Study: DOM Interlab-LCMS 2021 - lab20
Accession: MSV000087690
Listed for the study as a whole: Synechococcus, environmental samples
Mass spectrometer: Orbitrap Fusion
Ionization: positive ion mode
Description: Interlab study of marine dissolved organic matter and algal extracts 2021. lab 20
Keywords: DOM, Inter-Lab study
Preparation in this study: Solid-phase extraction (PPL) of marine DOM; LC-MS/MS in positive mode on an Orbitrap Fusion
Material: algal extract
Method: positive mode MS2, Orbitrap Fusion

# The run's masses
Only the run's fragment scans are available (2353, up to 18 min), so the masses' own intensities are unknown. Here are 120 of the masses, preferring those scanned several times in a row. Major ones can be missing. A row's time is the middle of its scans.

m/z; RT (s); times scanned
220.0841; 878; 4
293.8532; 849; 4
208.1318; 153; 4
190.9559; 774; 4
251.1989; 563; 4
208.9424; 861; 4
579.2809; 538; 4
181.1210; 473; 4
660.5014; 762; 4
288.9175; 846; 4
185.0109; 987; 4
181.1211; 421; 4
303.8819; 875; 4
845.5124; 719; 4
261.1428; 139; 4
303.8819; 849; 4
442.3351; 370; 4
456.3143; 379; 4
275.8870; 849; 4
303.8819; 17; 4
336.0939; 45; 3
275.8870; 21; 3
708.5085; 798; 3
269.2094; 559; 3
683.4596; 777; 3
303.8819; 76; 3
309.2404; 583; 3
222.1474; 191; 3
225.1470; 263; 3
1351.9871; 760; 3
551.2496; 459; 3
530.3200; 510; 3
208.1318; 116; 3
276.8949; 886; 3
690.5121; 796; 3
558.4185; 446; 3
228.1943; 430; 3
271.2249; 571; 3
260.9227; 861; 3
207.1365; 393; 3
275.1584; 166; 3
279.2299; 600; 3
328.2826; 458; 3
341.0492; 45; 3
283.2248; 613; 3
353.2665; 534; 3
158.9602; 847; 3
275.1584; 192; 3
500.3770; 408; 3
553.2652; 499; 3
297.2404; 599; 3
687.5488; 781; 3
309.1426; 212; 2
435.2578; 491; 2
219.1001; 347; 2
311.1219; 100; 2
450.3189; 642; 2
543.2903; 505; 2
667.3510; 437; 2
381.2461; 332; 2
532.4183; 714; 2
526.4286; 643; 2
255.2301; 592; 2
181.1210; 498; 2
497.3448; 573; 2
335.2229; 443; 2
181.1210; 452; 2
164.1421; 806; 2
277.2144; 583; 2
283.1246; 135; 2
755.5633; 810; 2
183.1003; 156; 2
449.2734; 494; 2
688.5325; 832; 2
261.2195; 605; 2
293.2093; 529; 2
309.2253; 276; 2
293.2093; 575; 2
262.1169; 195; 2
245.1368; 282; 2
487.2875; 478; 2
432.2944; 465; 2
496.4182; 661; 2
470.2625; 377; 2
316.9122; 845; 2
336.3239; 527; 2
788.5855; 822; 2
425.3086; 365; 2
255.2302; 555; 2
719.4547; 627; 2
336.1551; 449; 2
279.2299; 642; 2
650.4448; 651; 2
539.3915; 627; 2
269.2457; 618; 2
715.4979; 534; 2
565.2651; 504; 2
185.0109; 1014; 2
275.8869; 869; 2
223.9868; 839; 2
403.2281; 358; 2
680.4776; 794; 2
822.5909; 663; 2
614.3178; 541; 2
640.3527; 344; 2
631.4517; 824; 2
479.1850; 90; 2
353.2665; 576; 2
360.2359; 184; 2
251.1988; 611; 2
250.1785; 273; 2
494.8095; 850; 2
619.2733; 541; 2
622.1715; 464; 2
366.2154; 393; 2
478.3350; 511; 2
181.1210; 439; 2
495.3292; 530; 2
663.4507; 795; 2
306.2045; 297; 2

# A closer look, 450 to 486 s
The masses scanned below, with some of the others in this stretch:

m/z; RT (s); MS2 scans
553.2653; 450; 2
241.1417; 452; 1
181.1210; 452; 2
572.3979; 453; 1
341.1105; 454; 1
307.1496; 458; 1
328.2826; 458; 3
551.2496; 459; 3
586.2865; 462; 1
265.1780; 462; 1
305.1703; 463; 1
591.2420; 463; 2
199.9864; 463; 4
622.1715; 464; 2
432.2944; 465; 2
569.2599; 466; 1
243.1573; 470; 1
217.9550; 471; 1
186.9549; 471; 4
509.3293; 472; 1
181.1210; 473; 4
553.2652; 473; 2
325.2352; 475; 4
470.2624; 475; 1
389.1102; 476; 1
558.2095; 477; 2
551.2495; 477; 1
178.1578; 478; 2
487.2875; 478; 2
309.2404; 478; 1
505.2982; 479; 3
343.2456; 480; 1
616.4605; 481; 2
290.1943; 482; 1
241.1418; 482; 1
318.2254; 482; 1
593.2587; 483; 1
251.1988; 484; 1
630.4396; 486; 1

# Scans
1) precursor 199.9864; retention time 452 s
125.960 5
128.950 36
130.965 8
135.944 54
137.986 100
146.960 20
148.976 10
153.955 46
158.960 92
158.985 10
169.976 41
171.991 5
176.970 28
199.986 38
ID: Likely inorganic or metal-containing ion.

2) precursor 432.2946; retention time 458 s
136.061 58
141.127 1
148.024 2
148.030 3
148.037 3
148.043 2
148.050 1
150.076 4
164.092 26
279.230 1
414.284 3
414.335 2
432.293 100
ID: Likely formula C23H37N5O3 ([M+H]+, ion C23H38N5O3+).
Fragment ions: 432.293: C23H38N5O3+ (precursor) | 164.092: C7H10N5+ | 150.076: C6H8N5+ | 136.061: C5H6N5+
Possible structures for C23H37N5O3 [M+H]+ (probability): O=C(O)CCCCCCCCCCCCCCCCC(=O)Nc1ncnc2nc[nH]c12 (in silico), p=0.14 | 10-(6-aminopurin-9-yl)-8-oxooctadecanoic acid, CCCCCCCCC(CC(=O)CCCCCCC(=O)O)n1cnc2c(N)ncnc21, p=0.11 | 9-(6-aminopurin-9-yl)-8-oxooctadecanoic acid, CCCCCCCCCC(C(=O)CCCCCCC(=O)O)n1cnc2c(N)ncnc21, p=0.07 | other, p=0.68

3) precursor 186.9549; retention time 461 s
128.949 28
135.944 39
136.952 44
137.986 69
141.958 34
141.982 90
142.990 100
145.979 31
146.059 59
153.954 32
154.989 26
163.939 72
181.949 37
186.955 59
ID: Likely inorganic or metal-containing ion.

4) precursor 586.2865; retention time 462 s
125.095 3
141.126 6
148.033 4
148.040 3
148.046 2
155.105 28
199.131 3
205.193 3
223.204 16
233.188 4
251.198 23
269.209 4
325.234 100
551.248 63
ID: Ion formula probably C25H48NO12S+.
Fragment ions: 551.248: C25H43O11S+ (H2O + NH3 lost) | 325.234: C19H33O4+ | 251.198: C16H27O2+ | 223.204: C15H27O+ | 155.105: C9H15O2+ | 141.126: C9H17O+

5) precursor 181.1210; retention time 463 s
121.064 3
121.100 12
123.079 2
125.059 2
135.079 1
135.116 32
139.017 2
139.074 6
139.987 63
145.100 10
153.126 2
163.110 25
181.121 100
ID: Composition C11H17O2+; not identified further.
Fragment ions: 181.121: C11H17O2+ (precursor) | 163.110: C11H15O+ (H2O lost) | 145.100: C11H13+ (2 H2O lost) | 139.074: C8H11O2+ (C3H6 lost) | 135.116: C10H15+ (CH2O2 lost) | 121.100: C9H13+ (C2H4O2 lost) | 121.064: C8H9O+ (C3H8O lost)

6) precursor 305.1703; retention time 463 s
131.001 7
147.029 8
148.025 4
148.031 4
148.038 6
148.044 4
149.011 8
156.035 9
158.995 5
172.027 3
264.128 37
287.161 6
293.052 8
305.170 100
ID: Precursor loses H2O to 287.161. No formula scored well. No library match.

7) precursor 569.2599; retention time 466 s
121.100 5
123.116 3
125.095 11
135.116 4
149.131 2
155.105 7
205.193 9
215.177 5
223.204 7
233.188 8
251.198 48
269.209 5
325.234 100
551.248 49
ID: Precursor loses H2O to 551.248. Tentative formulas, best first: C34H37N2O6+, score 0.53. Top candidate: [M+H]+ of C34H36N2O6. Assuming C34H37N2O6+: peaks explained: 551.248 C34H35N2O5+, 251.198 C16H27O2+, 233.188 C16H25O+, 223.204 C15H27O+, 215.177 C16H23+, 205.193 C15H25+, 155.105 C9H15O2+, 125.095 C8H13O+, 121.100 C9H13+. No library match.

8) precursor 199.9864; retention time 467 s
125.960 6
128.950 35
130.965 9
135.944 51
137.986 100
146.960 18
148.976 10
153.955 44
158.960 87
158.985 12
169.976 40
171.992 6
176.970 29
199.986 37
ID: Likely inorganic or metal-containing ion.

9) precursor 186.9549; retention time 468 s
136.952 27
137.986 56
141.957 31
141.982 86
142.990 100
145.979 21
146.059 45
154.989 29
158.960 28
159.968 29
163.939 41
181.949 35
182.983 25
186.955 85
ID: Likely inorganic or metal-containing ion.

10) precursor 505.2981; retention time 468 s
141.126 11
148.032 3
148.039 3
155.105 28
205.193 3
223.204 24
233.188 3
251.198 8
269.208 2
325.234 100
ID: Precursor loses C6H12O6 to 325.234. Tentative formulas, best first: C25H45O10+, score 0.85. Top candidate: [M+H]+ of C25H44O10. Assuming C25H45O10+: peaks explained: 325.234 C19H33O4+, 251.198 C16H27O2+, 223.204 C15H27O+, 155.105 C9H15O2+, 141.126 C9H17O+. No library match.

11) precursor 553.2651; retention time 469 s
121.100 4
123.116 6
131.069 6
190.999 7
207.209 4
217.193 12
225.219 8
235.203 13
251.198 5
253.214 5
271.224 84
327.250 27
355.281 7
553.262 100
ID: Small ions: 131.069 C6H11O3+, 123.116 C9H15+, 121.100 C9H13+. Tentative formulas, best first: C26H41N4O7S+, score 0.16. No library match.

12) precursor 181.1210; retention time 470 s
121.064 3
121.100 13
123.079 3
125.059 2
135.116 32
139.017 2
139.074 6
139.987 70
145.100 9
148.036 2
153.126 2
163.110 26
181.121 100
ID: Composition C11H17O2+; not identified further.
Fragment ions: 181.121: C11H17O2+ (precursor) | 163.110: C11H15O+ (H2O lost) | 145.100: C11H13+ (2 H2O lost) | 139.074: C8H11O2+ (C3H6 lost) | 135.116: C10H15+ (CH2O2 lost) | 123.079: C8H11O+ (C3H6O lost) | 121.100: C9H13+ (C2H4O2 lost) | 121.064: C8H9O+ (C3H8O lost)

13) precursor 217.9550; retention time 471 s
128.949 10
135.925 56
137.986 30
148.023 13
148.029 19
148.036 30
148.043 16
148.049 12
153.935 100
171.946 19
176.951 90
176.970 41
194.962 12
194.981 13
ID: Likely inorganic or metal-containing ion.

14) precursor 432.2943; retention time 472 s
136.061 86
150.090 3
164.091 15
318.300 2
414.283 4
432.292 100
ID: Likely formula C23H37N5O3 ([M+H]+, ion C23H38N5O3+).
Fragment ions: 432.292: C23H38N5O3+ (precursor) | 414.283: C23H36N5O2+ (H2O lost) | 164.091: C7H10N5+ | 136.061: C5H6N5+
Possible structures for C23H37N5O3 [M+H]+ (probability): O=C(O)CCCCCCCCCCCCCCCCC(=O)Nc1ncnc2nc[nH]c12 (in silico), p=0.14 | 10-(6-aminopurin-9-yl)-8-oxooctadecanoic acid, CCCCCCCCC(CC(=O)CCCCCCC(=O)O)n1cnc2c(N)ncnc21, p=0.11 | 9-(6-aminopurin-9-yl)-8-oxooctadecanoic acid, CCCCCCCCCC(C(=O)CCCCCCC(=O)O)n1cnc2c(N)ncnc21, p=0.07 | other, p=0.68

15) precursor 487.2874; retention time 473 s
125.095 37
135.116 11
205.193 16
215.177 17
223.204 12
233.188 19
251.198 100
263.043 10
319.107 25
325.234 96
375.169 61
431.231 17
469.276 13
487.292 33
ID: Ion formula probably C26H39N4O5+. This ion alone may not settle the call.
Fragment ions: 487.292: C26H39N4O5+ (precursor) | 469.276: C26H37N4O4+ (H2O lost) | 325.234: C19H33O4+ | 251.198: C16H27O2+ | 233.188: C16H25O+ | 223.204: C15H27O+ | 215.177: C16H23+ | 205.193: C15H25+ | 135.116: C10H15+ | 125.095: C8H13O+

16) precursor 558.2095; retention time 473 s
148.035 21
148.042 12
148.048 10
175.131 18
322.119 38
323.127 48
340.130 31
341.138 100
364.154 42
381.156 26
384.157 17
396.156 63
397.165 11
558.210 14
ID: Precursor loses C6H10O5 to 396.156. No formula scored well. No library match.

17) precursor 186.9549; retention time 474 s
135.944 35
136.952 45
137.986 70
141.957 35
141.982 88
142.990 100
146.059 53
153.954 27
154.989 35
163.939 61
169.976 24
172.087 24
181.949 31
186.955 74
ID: Likely inorganic or metal-containing ion.

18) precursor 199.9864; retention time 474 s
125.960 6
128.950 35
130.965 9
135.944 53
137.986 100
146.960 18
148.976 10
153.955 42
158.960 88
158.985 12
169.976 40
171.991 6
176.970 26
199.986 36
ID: Likely inorganic or metal-containing ion.

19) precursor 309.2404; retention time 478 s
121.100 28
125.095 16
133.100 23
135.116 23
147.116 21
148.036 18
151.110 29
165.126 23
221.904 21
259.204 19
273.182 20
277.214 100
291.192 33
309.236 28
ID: Composition C19H33O3+; not identified further. Class: Fatty Acyls.
Fragment ions: 309.236: C19H33O3+ (precursor) | 277.214: C18H29O2+ (CH4O lost) | 259.204: C18H27O+ | 165.126: C11H17O+ | 151.110: C10H15O+ | 147.116: C11H15+ | 135.116: C10H15+ | 133.100: C10H13+ | 125.095: C8H13O+ | 121.100: C9H13+

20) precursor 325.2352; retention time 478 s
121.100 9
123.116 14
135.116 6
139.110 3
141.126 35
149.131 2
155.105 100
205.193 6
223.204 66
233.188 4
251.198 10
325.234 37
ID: Ion formula probably C19H33O4+.
Fragment ions: 325.234: C19H33O4+ (precursor) | 251.198: C16H27O2+ (C3H6O2 lost) | 233.188: C16H25O+ (C3H8O3 lost) | 223.204: C15H27O+ | 205.193: C15H25+ | 155.105: C9H15O2+ | 141.126: C9H17O+ | 135.116: C10H15+ | 123.116: C9H15+ | 121.100: C9H13+

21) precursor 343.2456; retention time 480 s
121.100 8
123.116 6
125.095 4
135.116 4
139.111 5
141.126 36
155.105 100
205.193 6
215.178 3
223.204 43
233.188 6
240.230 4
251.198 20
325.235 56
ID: A weak lead: MG 16:2;O, C19H34O5, [M+H]+.
Fragment ions: 325.235: C19H33O4+ (H2O lost) | 251.198: C16H27O2+ (C3H8O3 lost) | 233.188: C16H25O+ | 223.204: C15H27O+ | 205.193: C15H25+ | 155.105: C9H15O2+ | 141.126: C9H17O+ | 139.111: C9H15O+ | 135.116: C10H15+ | 125.095: C8H13O+ | 123.116: C9H15+ | 121.100: C9H13+

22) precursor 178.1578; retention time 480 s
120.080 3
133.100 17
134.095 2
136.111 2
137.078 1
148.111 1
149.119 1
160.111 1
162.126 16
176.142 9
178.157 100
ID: Likely formula C12H19N ([M+H]+, ion C12H20N+). Class: Benzene and substituted derivatives.
Fragment ions: 178.157: C12H20N+ (precursor) | 162.126: C11H16N+ (CH4 lost) | 148.111: C10H14N+ (C2H6 lost) | 136.111: C9H14N+ (C3H6 lost) | 134.095: C9H12N+ (C3H8 lost) | 133.100: C10H13+ (C2H7N lost) | 120.080: C8H10N+ (C4H10 lost)
Possible structures for C12H19N [M+H]+ (probability): 2,6-Diisopropylaniline, CC(C)c1cccc(C(C)C)c1N, p=0.31 | other, p=0.69

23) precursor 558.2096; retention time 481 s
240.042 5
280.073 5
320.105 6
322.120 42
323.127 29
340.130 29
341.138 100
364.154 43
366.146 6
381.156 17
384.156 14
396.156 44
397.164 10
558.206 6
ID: Precursor loses C6H10O5 to 396.156. No formula scored well. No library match.

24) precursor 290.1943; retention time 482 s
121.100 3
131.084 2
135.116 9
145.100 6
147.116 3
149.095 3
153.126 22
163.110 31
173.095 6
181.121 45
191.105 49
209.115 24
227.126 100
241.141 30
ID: Likely formula C14H24O5 ([M+NH4]+, ion C14H28NO5+).
Fragment ions: 241.141: C13H21O4+ | 227.126: C12H19O4+ | 209.115: C12H17O3+ | 191.105: C12H15O2+ | 181.121: C11H17O2+ | 173.095: C12H13O+ | 163.110: C11H15O+ | 153.126: C10H17O+ | 145.100: C11H13+ | 135.116: C10H15+

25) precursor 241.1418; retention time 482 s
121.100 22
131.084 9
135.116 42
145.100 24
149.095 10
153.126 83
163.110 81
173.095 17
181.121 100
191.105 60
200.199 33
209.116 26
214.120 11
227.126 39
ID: Composition C13H21O4+; not identified further.
Fragment ions: 227.126: C12H19O4+ (CH2 lost) | 209.116: C12H17O3+ (CH4O lost) | 191.105: C12H15O2+ | 181.121: C11H17O2+ (C2H4O2 lost) | 173.095: C12H13O+ | 163.110: C11H15O+ (C2H6O3 lost) | 153.126: C10H17O+ (C3H4O3 lost) | 149.095: C10H13O+ (C3H8O3 lost) | 145.100: C11H13+ | 135.116: C10H15+ | 131.084: C10H11+ | 121.100: C9H13+

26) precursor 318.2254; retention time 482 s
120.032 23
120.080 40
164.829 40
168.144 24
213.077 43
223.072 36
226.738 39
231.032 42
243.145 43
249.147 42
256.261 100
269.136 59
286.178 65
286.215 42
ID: Composition C16H32NO5+; not identified further. This scan alone may not settle the call.

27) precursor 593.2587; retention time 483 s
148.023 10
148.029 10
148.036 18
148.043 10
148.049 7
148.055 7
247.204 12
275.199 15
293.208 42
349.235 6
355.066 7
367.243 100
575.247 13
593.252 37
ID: C30H35F2N8OS+ fits the precursor's mass; [M+H]+ of C30H34F2N8OS. Structure not assigned.
Fragment ions: 593.252: C30H35F2N8OS+ (precursor) | 575.247: C30H33F2N8S+ (H2O lost) | 349.235: C22H29N4+ | 275.199: C11H27N6S+ | 247.204: C17H27O+ | 148.055: C6H8F2NO+ | 148.049: C7H6N3O+

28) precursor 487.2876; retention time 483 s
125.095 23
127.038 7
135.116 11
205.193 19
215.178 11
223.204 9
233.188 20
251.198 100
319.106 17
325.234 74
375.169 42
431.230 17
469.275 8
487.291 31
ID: Precursor loses C6H10O5 to 325.234. Small ions: 135.116 C10H15+, 127.038 C6H7O3+, 125.095 C8H13O+. No formula scored well. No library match.

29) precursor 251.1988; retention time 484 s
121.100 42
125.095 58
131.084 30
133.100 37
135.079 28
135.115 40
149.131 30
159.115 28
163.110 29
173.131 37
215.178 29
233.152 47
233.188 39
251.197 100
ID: Composition C16H27O2+; not identified further.
Fragment ions: 251.197: C16H27O2+ (precursor) | 233.188: C16H25O+ (H2O lost) | 215.178: C16H23+ (2 H2O lost) | 173.131: C13H17+ | 163.110: C11H15O+ (C5H12O lost) | 149.131: C11H17+ | 135.115: C10H15+ | 135.079: C9H11O+ | 133.100: C10H13+ | 131.084: C10H11+ | 125.095: C8H13O+ | 121.100: C9H13+

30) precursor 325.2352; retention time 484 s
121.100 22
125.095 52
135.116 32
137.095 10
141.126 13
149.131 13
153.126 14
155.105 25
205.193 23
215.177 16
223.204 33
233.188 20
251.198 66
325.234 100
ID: Ion formula probably C19H33O4+.
Fragment ions: 325.234: C19H33O4+ (precursor) | 251.198: C16H27O2+ (C3H6O2 lost) | 233.188: C16H25O+ (C3H8O3 lost) | 223.204: C15H27O+ | 215.177: C16H23+ | 205.193: C15H25+ | 155.105: C9H15O2+ | 153.126: C10H17O+ | 149.131: C11H17+ | 141.126: C9H17O+ | 137.095: C9H13O+ | 135.116: C10H15+ | 125.095: C8H13O+ | 121.100: C9H13+

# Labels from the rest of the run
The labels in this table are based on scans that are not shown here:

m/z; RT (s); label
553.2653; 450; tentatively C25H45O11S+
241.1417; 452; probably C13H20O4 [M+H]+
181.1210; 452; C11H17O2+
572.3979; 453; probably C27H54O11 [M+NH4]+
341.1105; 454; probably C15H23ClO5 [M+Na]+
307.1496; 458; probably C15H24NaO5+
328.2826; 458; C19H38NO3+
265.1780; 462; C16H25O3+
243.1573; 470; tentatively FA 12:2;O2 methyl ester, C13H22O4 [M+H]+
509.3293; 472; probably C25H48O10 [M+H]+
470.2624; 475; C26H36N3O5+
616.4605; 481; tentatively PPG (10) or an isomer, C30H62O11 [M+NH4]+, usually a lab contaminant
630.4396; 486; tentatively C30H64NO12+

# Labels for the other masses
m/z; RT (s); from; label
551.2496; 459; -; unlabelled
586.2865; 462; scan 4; tentatively C25H48NO12S+
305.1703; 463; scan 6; unlabelled
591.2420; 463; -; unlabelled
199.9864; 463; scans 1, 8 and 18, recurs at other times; probably an inorganic or metal-containing ion (perhaps background, or a peak's tail)
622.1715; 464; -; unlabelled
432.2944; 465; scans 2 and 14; probably C23H37N5O3 [M+H]+
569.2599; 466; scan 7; unlabelled
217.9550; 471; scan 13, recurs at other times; probably an inorganic or metal-containing ion (perhaps background, or a peak's tail)
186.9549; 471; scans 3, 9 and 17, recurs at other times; probably an inorganic or metal-containing ion (perhaps background, or a peak's tail)
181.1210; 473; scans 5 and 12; C11H17O2+
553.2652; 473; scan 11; unlabelled
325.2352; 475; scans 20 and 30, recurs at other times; tentatively C19H33O4+ (perhaps background, or a peak's tail)
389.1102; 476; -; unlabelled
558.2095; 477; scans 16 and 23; unlabelled
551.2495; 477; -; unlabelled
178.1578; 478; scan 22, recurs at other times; probably C12H19N [M+H]+ (perhaps background, or a peak's tail)
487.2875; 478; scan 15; tentatively C26H39N4O5+
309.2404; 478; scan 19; C19H33O3+
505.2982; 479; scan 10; unlabelled
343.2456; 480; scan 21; tentatively MG 16:2;O, C19H34O5 [M+H]+
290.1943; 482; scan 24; probably C14H24O5 [M+NH4]+
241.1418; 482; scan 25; C13H21O4+
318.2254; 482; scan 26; probably C16H32NO5+
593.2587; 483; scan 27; probably C30H34F2N8OS [M+H]+
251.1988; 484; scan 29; C16H27O2+